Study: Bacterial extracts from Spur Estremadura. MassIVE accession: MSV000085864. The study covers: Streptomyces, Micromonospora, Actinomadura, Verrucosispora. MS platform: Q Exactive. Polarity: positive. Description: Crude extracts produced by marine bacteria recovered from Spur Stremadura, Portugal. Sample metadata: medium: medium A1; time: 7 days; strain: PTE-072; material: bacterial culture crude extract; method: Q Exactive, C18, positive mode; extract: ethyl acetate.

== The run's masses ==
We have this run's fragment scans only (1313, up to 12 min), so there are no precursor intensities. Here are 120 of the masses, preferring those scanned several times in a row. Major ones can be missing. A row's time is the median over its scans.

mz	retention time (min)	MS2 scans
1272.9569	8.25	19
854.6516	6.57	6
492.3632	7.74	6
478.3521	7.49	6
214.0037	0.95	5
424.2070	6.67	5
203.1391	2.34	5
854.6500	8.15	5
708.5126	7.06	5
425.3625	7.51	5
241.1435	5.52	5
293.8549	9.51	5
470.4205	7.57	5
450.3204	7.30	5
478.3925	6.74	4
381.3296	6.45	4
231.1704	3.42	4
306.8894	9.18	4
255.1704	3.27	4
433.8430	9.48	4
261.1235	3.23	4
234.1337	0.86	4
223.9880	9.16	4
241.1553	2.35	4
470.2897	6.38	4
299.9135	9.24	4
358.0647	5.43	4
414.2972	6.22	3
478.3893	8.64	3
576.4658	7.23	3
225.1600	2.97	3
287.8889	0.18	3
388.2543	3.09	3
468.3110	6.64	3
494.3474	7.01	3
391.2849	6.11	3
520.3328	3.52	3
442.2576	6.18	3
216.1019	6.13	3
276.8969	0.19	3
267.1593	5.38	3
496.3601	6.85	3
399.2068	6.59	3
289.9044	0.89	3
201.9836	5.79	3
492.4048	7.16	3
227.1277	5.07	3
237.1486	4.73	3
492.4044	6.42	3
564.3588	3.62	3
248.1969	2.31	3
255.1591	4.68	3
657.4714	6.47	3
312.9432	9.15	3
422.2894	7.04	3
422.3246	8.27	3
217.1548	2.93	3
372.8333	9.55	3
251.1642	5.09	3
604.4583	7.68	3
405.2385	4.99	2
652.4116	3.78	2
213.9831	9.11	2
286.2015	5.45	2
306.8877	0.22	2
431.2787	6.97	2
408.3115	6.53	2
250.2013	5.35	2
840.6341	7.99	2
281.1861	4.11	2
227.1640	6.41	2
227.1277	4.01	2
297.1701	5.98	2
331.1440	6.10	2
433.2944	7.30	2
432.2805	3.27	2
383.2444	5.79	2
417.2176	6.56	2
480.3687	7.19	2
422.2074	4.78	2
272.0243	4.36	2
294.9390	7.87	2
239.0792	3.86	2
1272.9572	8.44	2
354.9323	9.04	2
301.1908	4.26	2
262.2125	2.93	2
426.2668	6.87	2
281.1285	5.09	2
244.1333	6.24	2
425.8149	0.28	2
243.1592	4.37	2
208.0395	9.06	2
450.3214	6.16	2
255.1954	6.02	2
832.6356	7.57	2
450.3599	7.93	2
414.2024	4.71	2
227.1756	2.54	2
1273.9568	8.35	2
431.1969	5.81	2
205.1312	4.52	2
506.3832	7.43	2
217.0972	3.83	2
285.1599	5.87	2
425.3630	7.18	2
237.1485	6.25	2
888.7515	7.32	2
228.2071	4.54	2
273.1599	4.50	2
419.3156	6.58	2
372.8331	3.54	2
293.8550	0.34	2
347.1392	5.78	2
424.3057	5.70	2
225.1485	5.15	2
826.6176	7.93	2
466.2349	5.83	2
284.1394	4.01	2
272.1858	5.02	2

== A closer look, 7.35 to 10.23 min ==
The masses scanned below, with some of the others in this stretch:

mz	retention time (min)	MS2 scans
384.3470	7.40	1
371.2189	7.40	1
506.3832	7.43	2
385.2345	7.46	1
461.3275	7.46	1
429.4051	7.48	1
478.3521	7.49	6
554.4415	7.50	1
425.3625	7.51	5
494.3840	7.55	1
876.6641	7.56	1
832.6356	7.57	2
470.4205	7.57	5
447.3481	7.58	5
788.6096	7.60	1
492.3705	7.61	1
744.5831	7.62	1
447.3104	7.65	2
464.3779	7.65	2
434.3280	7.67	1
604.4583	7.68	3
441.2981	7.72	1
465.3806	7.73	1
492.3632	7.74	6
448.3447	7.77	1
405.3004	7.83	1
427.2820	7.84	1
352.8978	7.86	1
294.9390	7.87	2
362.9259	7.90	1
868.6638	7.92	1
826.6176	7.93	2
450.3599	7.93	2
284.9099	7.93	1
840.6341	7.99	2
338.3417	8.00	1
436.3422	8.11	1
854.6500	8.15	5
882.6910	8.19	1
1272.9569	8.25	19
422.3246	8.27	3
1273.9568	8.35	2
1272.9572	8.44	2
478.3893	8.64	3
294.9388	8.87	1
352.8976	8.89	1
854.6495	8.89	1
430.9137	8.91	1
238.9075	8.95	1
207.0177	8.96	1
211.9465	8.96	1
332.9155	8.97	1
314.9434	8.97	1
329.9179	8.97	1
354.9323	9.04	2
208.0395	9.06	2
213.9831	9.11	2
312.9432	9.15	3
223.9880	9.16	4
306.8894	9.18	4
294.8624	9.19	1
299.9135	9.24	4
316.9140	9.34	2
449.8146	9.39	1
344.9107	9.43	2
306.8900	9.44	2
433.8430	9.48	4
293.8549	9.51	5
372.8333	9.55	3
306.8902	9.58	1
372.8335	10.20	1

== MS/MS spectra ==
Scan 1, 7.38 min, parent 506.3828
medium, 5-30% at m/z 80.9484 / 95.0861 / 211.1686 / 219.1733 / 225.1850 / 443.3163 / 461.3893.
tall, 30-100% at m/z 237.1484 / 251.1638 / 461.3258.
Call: C30H52NO5+; most likely C30H48O5 as [M+NH4]+. No structure assigned.
Fragment ions: 95.0861 = C7H11+ | 225.1850 = C14H25O2+ | 237.1484 = C14H21O3+ | 251.1638 = C15H23O3+ | 443.3163 = C28H43O4+ | 461.3258 = C28H45O5+

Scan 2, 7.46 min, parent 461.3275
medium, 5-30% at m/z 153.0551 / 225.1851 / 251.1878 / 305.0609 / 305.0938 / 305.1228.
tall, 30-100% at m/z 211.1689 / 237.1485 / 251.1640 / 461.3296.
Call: Tentative composition C28H45O5+. Another ion of the same compound would help confirm this.
Fragment ions: 153.0551 = C8H9O3+ | 211.1689 = C13H23O2+ | 225.1851 = C14H25O2+ | 237.1485 = C14H21O3+ | 251.1640 = C15H23O3+ | 461.3296 = C28H45O5+ (precursor)

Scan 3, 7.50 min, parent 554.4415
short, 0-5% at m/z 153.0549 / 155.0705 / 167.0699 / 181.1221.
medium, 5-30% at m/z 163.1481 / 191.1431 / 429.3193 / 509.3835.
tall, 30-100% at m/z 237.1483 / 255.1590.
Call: Mass differences fit C2H7N to 509.3835. Tentative formulas, best first: C32H60NO6+ 0.88. Assuming C32H60NO6+: fragments: 509.3835 C30H53O6+, 255.1590 C14H23O4+, 237.1483 C14H21O3+, 191.1431 C13H19O+, 167.0699 C9H11O3+, 163.1481 C12H19+. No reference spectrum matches.

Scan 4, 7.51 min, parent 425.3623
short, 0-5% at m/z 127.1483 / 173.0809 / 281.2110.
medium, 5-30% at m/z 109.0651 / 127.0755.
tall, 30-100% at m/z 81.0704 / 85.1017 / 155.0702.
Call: Likely DINCH, CC(C)CCCCCCOC(=O)C1CCCCC1C(=O)OCCCCCCC(C)C (C26H48O4, [M+H]+). Likely class: Fatty Acyls.
Fragment ions: 81.0704 = C6H9+ | 85.1017 = C6H13+ (*CCCC(C)C) | 109.0651 = C7H9O+ | 127.0755 = C7H11O2+ | 127.1483 = C9H19+ (*CCCCCCC(C)C) | 155.0702 = C8H11O3+ | 173.0809 = C8H13O4+
Structure candidates for C26H48O4 [M+H]+, most likely first: DINCH, CC(C)CCCCCCOC(=O)C1CCCCC1C(=O)OCCCCCCC(C)C 82% | dinonyl cyclohexane-1,2-dicarboxylate, CCCCCCCCCOC(=O)C1CCCCC1C(=O)OCCCCCCCCC 4% | none of these 14%

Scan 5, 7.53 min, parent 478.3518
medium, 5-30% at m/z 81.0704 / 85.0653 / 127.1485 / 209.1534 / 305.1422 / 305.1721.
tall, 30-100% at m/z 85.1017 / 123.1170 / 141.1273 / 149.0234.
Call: Tentative composition C28H48NO5+.
Fragment ions: 81.0704 = C6H9+ | 85.0653 = C5H9O+ | 85.1017 = C6H13+ | 123.1170 = C9H15+ | 127.1485 = C9H19+ | 141.1273 = C9H17O+ | 149.0234 = C8H5O3+ | 209.1534 = C13H21O2+

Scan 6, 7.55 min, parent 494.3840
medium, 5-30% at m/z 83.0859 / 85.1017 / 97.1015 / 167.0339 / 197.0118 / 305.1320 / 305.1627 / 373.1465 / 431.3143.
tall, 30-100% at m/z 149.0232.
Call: Tentative composition C29H52NO5+.
Fragment ions: 83.0859 = C6H11+ | 85.1017 = C6H13+ | 97.1015 = C7H13+ | 149.0232 = C8H5O3+ | 167.0339 = C8H7O4+
Structure candidates for C29H48O5 [M+NH4]+, most likely first: CCCCCCCCCCCCCCCCCOC(=O)c1ccccc1C(=O)OCCOCC 4% | CCCCCCCCCCCCCCOC(=O)c1ccccc1C(=O)OCCC(C)CCOC 4% | CCCCCCCCCCCCCCOC(=O)c1ccccc1C(=O)OC(C)COC(C)(C)C 3% | none of these 89%

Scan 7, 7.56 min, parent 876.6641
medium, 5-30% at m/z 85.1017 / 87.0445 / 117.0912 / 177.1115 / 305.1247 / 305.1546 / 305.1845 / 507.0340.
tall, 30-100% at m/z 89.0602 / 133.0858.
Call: [M+NH4]+ of C44H90O15; a weak lead is CCCCCCCCCCCCCCCCOCCOCCOCCOCCOCCOCCOCCOCCOCCOCCOCCOCCOCCOCCO or something close to it.
Fragment ions: 85.1017 = C6H13+ | 87.0445 = C4H7O2+ | 89.0602 = C4H9O2+ | 117.0912 = C6H13O2+ | 133.0858 = C6H13O3+ | 305.1247 = C13H21O8+ | 305.1546 = C21H21O2+
Structure candidates for C44H90O15 [M+NH4]+, most likely first: CCCCCCCCCCCCCCCCOCCOCCOCCOCCOCCOCCOCCOCCOCCOCCOCCOCCOCCOCCO 43% | none of these 57%

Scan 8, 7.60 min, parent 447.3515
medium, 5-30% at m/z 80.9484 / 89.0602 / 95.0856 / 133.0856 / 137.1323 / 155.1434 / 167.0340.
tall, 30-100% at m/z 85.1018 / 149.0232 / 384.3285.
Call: Low-mass fragments fit 155.1434 C10H19O+, 137.1323 C10H17+, 95.0856 C7H11+, 89.0602 C4H9O2+, 85.1018 C6H13+. No confident formula. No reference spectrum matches.

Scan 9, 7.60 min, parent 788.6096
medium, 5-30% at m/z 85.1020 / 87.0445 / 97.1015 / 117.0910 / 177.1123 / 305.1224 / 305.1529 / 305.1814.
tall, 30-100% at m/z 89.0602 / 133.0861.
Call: [M+NH4]+ of C40H82O13; a weak lead is CCCCCCCCCCCCCCCCOCCOCCOCCOCCOCCOCCOCCOCCOCCOCCOCCOCCO or something close to it.
Fragment ions: 85.1020 = C6H13+ | 87.0445 = C4H7O2+ | 89.0602 = C4H9O2+ | 97.1015 = C7H13+ | 117.0910 = C6H13O2+ | 133.0861 = C6H13O3+ | 177.1123 = C8H17O4+ | 305.1224 = C13H21O8+ | 305.1529 = C21H21O2+
Structure candidates for C40H82O13 [M+NH4]+, most likely first: CCCCCCCCCCCCCCCCOCCOCCOCCOCCOCCOCCOCCOCCOCCOCCOCCOCCO 38% | CCCCCCCCC(CCCCCC)COCCOCCOCCOCCOCCOCCOCCOCCOCCOCCOCCOCCO 5% | CCCCCCCCCCCCC(CC)COCCOCCOCCOCCOCCOCCOCCOCCOCCOCCOCCOCCO 4% | none of these 53%

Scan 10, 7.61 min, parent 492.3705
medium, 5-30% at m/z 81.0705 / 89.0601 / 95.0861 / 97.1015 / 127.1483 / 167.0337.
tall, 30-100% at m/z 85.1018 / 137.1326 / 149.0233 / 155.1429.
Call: Low-mass fragments fit 137.1326 C10H17+, 127.1483 C9H19+, 97.1015 C7H13+, 95.0861 C7H11+, 89.0601 C4H9O2+, 85.1018 C6H13+, 81.0705 C6H9+. No confident formula. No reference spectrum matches.

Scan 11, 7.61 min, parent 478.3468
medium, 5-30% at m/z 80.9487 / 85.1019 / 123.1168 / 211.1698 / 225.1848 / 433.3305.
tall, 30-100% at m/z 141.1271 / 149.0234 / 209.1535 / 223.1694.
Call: Low-mass fragments fit 123.1168 C9H15+, 85.1019 C6H13+. No confident formula. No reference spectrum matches.

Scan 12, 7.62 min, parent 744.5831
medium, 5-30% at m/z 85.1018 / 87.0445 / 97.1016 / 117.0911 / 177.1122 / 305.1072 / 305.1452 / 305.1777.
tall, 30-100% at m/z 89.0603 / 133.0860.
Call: [M+NH4]+ of C38H78O12; a weak lead is CCCCCCCCCCCCCCCCOCCOCCOCCOCCOCCOCCOCCOCCOCCOCCOCCO or something close to it.
Fragment ions: 85.1018 = C6H13+ | 87.0445 = C4H7O2+ | 89.0603 = C4H9O2+ | 97.1016 = C7H13+ | 117.0911 = C6H13O2+ | 133.0860 = C6H13O3+ | 177.1122 = C8H17O4+ | 305.1072 = C9H21O11+

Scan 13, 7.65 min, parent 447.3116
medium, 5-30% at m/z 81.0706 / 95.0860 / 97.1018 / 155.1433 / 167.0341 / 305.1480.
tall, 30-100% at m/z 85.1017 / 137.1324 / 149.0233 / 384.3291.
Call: C27H43O5+; most likely C27H42O5 as [M+H]+. No structure assigned.
Fragment ions: 81.0706 = C6H9+ | 85.1017 = C6H13+ | 95.0860 = C7H11+ | 97.1018 = C7H13+ | 137.1324 = C10H17+ | 149.0233 = C8H5O3+ | 155.1433 = C10H19O+ | 167.0341 = C8H7O4+

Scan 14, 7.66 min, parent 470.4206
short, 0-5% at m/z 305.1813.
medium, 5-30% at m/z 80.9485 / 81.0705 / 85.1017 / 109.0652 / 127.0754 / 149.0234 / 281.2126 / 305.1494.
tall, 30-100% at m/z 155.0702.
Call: C28H56NO4+; most likely C28H52O4 as [M+NH4]+. No structure assigned.
Fragment ions: 81.0705 = C6H9+ | 85.1017 = C6H13+ | 109.0652 = C7H9O+ | 127.0754 = C7H11O2+ | 155.0702 = C8H11O3+
Structure candidates for C28H52O4 [M+NH4]+, most likely first: CC(C)CCCCCCCCOC(=O)C1CCCCC1C(=O)OCCCCCCC(C)C 21% | bis(8-methylnonyl) cyclohexane-1,2-dicarboxylate, CC(C)CCCCCCCOC(=O)C1CCCCC1C(=O)OCCCCCCCC(C)C 11% | 1-O-nonyl 2-O-undecyl cyclohexane-1,2-dicarboxylate, CCCCCCCCCCCOC(=O)C1CCCCC1C(=O)OCCCCCCCCC 5% | CCCCCCCCCCCOC(=O)C1CCCCC1C(=O)OCCCCCCC(C)C 4% | none of these 59%

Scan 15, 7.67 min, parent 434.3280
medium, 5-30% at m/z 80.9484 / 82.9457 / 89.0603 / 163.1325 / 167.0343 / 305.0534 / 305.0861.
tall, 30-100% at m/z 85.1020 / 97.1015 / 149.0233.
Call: C26H44NO4+; most likely C26H40O4 as [M+NH4]+. No structure assigned. Likely class: Benzene and substituted derivatives.
Fragment ions: 85.1020 = C6H13+ | 97.1015 = C7H13+ | 149.0233 = C8H5O3+ | 163.1325 = C8H19O3+ | 167.0343 = C8H7O4+
Structure candidates for C26H40O4 [M+NH4]+, most likely first: CCCCCCCCCCCOC(=O)c1ccccc1C(=O)OCC1CCCCC1 50% | 1-O-heptyl 2-O-[(E)-undec-2-enyl] benzene-1,2-dicarboxylate, CCCCCCCCC=CCOC(=O)c1ccccc1C(=O)OCCCCCCC 7% | none of these 43%

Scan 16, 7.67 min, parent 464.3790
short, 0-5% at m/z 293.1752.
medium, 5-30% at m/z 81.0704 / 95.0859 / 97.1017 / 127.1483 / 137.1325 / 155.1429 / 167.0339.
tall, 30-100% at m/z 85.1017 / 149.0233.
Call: Low-mass fragments fit 137.1325 C10H17+, 127.1483 C9H19+, 97.1017 C7H13+, 95.0859 C7H11+, 85.1017 C6H13+, 81.0704 C6H9+. No confident formula. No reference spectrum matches.

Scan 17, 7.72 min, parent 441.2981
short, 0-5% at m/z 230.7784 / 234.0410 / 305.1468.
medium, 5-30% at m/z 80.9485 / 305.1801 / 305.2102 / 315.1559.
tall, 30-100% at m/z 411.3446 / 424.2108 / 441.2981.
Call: Tentative composition C26H42NaO4+. A better scan would help confirm this.

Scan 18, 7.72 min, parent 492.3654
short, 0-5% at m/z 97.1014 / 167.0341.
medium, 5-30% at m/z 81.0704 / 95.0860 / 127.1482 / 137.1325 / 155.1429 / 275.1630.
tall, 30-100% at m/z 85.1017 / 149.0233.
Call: Low-mass fragments fit 137.1325 C10H17+, 127.1482 C9H19+, 95.0860 C7H11+, 85.1017 C6H13+, 81.0704 C6H9+. No confident formula. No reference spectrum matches.

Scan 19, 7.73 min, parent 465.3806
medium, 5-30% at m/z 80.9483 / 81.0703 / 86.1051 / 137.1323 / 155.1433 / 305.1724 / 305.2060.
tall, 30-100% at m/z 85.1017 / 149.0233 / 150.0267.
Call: Low-mass fragments fit 155.1433 C10H19O+, 137.1323 C10H17+, 85.1017 C6H13+, 81.0703 C6H9+. No confident formula. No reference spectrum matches.

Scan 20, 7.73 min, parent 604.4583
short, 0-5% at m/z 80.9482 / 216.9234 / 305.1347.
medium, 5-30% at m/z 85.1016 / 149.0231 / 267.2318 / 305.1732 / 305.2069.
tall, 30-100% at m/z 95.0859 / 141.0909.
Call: Low-mass fragments fit 95.0859 C7H11+, 85.1016 C6H13+. No confident formula. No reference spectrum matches.

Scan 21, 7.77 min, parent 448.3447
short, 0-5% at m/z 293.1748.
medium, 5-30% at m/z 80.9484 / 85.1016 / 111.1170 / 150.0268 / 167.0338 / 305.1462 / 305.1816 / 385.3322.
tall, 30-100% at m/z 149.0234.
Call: Low-mass fragments fit 111.1170 C8H15+, 85.1016 C6H13+. Tentative formulas, best first: C24H50NO4S+ 0.21. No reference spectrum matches.

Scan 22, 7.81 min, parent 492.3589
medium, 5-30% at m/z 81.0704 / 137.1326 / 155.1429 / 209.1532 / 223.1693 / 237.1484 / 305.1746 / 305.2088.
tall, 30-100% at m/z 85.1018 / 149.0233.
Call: Low-mass fragments fit 137.1326 C10H17+, 85.1018 C6H13+, 81.0704 C6H9+. No confident formula. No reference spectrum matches.

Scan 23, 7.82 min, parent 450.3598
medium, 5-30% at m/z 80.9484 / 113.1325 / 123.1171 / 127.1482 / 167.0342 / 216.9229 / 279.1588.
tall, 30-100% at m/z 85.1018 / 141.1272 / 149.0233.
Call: Tentative composition C27H48NO4+. A better scan would help confirm this.
Fragment ions: 85.1018 = C6H13+ | 113.1325 = C8H17+ | 123.1171 = C9H15+ | 127.1482 = C9H19+ | 141.1272 = C9H17O+ | 149.0233 = C8H5O3+ | 167.0342 = C8H7O4+ | 279.1588 = C16H23O4+

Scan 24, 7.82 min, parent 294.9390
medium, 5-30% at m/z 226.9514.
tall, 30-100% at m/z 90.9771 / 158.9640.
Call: Likely salt cluster ion.

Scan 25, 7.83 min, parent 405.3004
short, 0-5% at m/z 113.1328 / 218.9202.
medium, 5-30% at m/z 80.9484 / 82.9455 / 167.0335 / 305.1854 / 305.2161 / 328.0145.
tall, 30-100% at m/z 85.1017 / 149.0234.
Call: [M+H]+ of C25H40O4; a weak lead is 2-O-(6-methylheptyl) 1-O-nonyl benzene-1,2-dicarboxylate, CCCCCCCCCOC(=O)c1ccccc1C(=O)OCCCCCC(C)C or something close to it.
Fragment ions: 85.1017 = C6H13+ | 149.0234 = C8H5O3+ | 167.0335 = C8H7O4+

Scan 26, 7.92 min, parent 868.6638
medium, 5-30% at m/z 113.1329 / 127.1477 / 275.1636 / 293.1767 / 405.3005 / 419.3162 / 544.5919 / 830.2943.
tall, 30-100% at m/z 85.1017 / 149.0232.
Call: Low-mass fragments fit 127.1477 C9H19+, 113.1329 C8H17+, 85.1017 C6H13+. No confident formula. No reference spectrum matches.

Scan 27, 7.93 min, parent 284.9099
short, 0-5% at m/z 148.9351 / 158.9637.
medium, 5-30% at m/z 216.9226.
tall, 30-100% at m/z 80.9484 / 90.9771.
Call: Likely inorganic or metal-containing ion.

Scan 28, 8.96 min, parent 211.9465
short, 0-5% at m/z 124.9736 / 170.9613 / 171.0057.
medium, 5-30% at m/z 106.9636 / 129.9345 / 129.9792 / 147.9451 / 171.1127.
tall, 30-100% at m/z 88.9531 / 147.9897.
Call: Likely inorganic or metal-containing ion.

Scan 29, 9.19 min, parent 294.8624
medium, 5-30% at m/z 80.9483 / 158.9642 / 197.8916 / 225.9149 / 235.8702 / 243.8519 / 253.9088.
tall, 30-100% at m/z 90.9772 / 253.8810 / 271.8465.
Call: Likely inorganic or metal-containing ion.

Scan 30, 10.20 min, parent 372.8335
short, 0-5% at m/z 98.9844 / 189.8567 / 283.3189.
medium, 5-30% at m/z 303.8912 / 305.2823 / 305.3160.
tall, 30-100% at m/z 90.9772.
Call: Likely inorganic or metal-containing ion. A better scan would help confirm this.

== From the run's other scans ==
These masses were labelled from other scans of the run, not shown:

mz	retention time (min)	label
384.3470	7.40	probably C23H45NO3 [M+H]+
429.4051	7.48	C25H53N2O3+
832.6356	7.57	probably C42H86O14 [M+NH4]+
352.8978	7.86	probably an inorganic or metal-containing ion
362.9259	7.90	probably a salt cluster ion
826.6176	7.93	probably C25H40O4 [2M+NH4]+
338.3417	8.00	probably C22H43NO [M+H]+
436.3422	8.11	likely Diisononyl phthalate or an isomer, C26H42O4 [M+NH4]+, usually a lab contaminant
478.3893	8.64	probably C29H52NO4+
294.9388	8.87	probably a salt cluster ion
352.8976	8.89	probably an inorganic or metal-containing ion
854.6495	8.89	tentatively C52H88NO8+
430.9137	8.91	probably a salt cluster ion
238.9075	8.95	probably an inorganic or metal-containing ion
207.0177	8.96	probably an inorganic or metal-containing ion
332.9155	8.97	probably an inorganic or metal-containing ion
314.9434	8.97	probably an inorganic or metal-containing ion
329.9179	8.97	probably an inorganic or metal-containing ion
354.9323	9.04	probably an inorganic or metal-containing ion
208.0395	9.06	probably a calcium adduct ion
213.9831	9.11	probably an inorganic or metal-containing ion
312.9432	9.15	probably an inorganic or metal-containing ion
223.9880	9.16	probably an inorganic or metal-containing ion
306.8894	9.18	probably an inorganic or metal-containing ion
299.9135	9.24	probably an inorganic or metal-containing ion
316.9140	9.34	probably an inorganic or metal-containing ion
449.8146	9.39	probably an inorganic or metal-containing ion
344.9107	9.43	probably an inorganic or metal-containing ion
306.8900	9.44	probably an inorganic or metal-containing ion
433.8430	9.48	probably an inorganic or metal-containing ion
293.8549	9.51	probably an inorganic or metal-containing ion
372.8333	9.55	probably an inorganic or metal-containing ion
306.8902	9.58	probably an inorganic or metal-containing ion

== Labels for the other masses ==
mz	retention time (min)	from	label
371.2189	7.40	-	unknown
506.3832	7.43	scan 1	probably C30H48O5 [M+NH4]+
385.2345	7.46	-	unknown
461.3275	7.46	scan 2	tentatively C28H45O5+
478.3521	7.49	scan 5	tentatively C28H48NO5+
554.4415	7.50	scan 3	unknown
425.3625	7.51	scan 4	likely DINCH, C26H48O4 [M+H]+, usually a lab contaminant
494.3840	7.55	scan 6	tentatively C29H52NO5+
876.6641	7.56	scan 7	tentatively CCCCCCCCCCCCCCCCOCCOCCOCCOCCOCCOCCOCCOCCOCCOCCOCCOCCOCCOCCO or an isomer, C44H90O15 [M+NH4]+, usually a lab contaminant
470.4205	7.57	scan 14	probably C28H52O4 [M+NH4]+
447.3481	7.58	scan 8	unknown
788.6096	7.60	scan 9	tentatively CCCCCCCCCCCCCCCCOCCOCCOCCOCCOCCOCCOCCOCCOCCOCCOCCOCCO or an isomer, C40H82O13 [M+NH4]+, usually a lab contaminant
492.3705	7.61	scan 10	unknown
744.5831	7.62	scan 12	tentatively CCCCCCCCCCCCCCCCOCCOCCOCCOCCOCCOCCOCCOCCOCCOCCOCCO or an isomer, C38H78O12 [M+NH4]+, usually a lab contaminant
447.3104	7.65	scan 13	probably C27H42O5 [M+H]+
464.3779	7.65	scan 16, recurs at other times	unknown (perhaps background, or a peak's tail)
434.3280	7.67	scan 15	probably C26H40O4 [M+NH4]+
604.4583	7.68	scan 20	unknown
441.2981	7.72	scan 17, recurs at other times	tentatively C26H42NaO4+ (perhaps background, or a peak's tail)
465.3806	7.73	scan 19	unknown
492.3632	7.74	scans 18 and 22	unknown
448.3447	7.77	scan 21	unknown
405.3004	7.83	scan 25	tentatively 2-O-(6-methylheptyl) 1-O-nonyl benzene-1,2-dicarboxylate or an isomer, C25H40O4 [M+H]+, usually a lab contaminant
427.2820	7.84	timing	probably [M+Na]+ of the molecule that gives 405.3004 (C25H40O4), usually a lab contaminant
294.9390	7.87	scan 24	probably a salt cluster ion
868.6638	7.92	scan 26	unknown
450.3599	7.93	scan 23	tentatively C27H48NO4+
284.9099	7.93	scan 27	probably an inorganic or metal-containing ion
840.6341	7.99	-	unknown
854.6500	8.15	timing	probably [2M+NH4]+ of the molecule that gives 436.3422 (likely Diisononyl phthalate or an isomer), usually a lab contaminant
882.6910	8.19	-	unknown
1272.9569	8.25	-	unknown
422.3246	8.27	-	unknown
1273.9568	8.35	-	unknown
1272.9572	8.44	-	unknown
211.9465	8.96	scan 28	probably an inorganic or metal-containing ion
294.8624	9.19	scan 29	probably an inorganic or metal-containing ion
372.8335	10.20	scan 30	probably an inorganic or metal-containing ion

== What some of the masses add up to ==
- At 7.83 min, 2 masses probably come from one molecule, tentatively 2-O-(6-methylheptyl) 1-O-nonyl benzene-1,2-dicarboxylate or an isomer (C25H40O4), usually a lab contaminant: 405.3004 [M+H]+ and 427.2820 [M+Na]+.
- At 8.11 min, 2 masses probably come from one molecule, likely Diisononyl phthalate or an isomer (C26H42O4), usually a lab contaminant: 436.3422 [M+NH4]+ and 854.6500 [2M+NH4]+.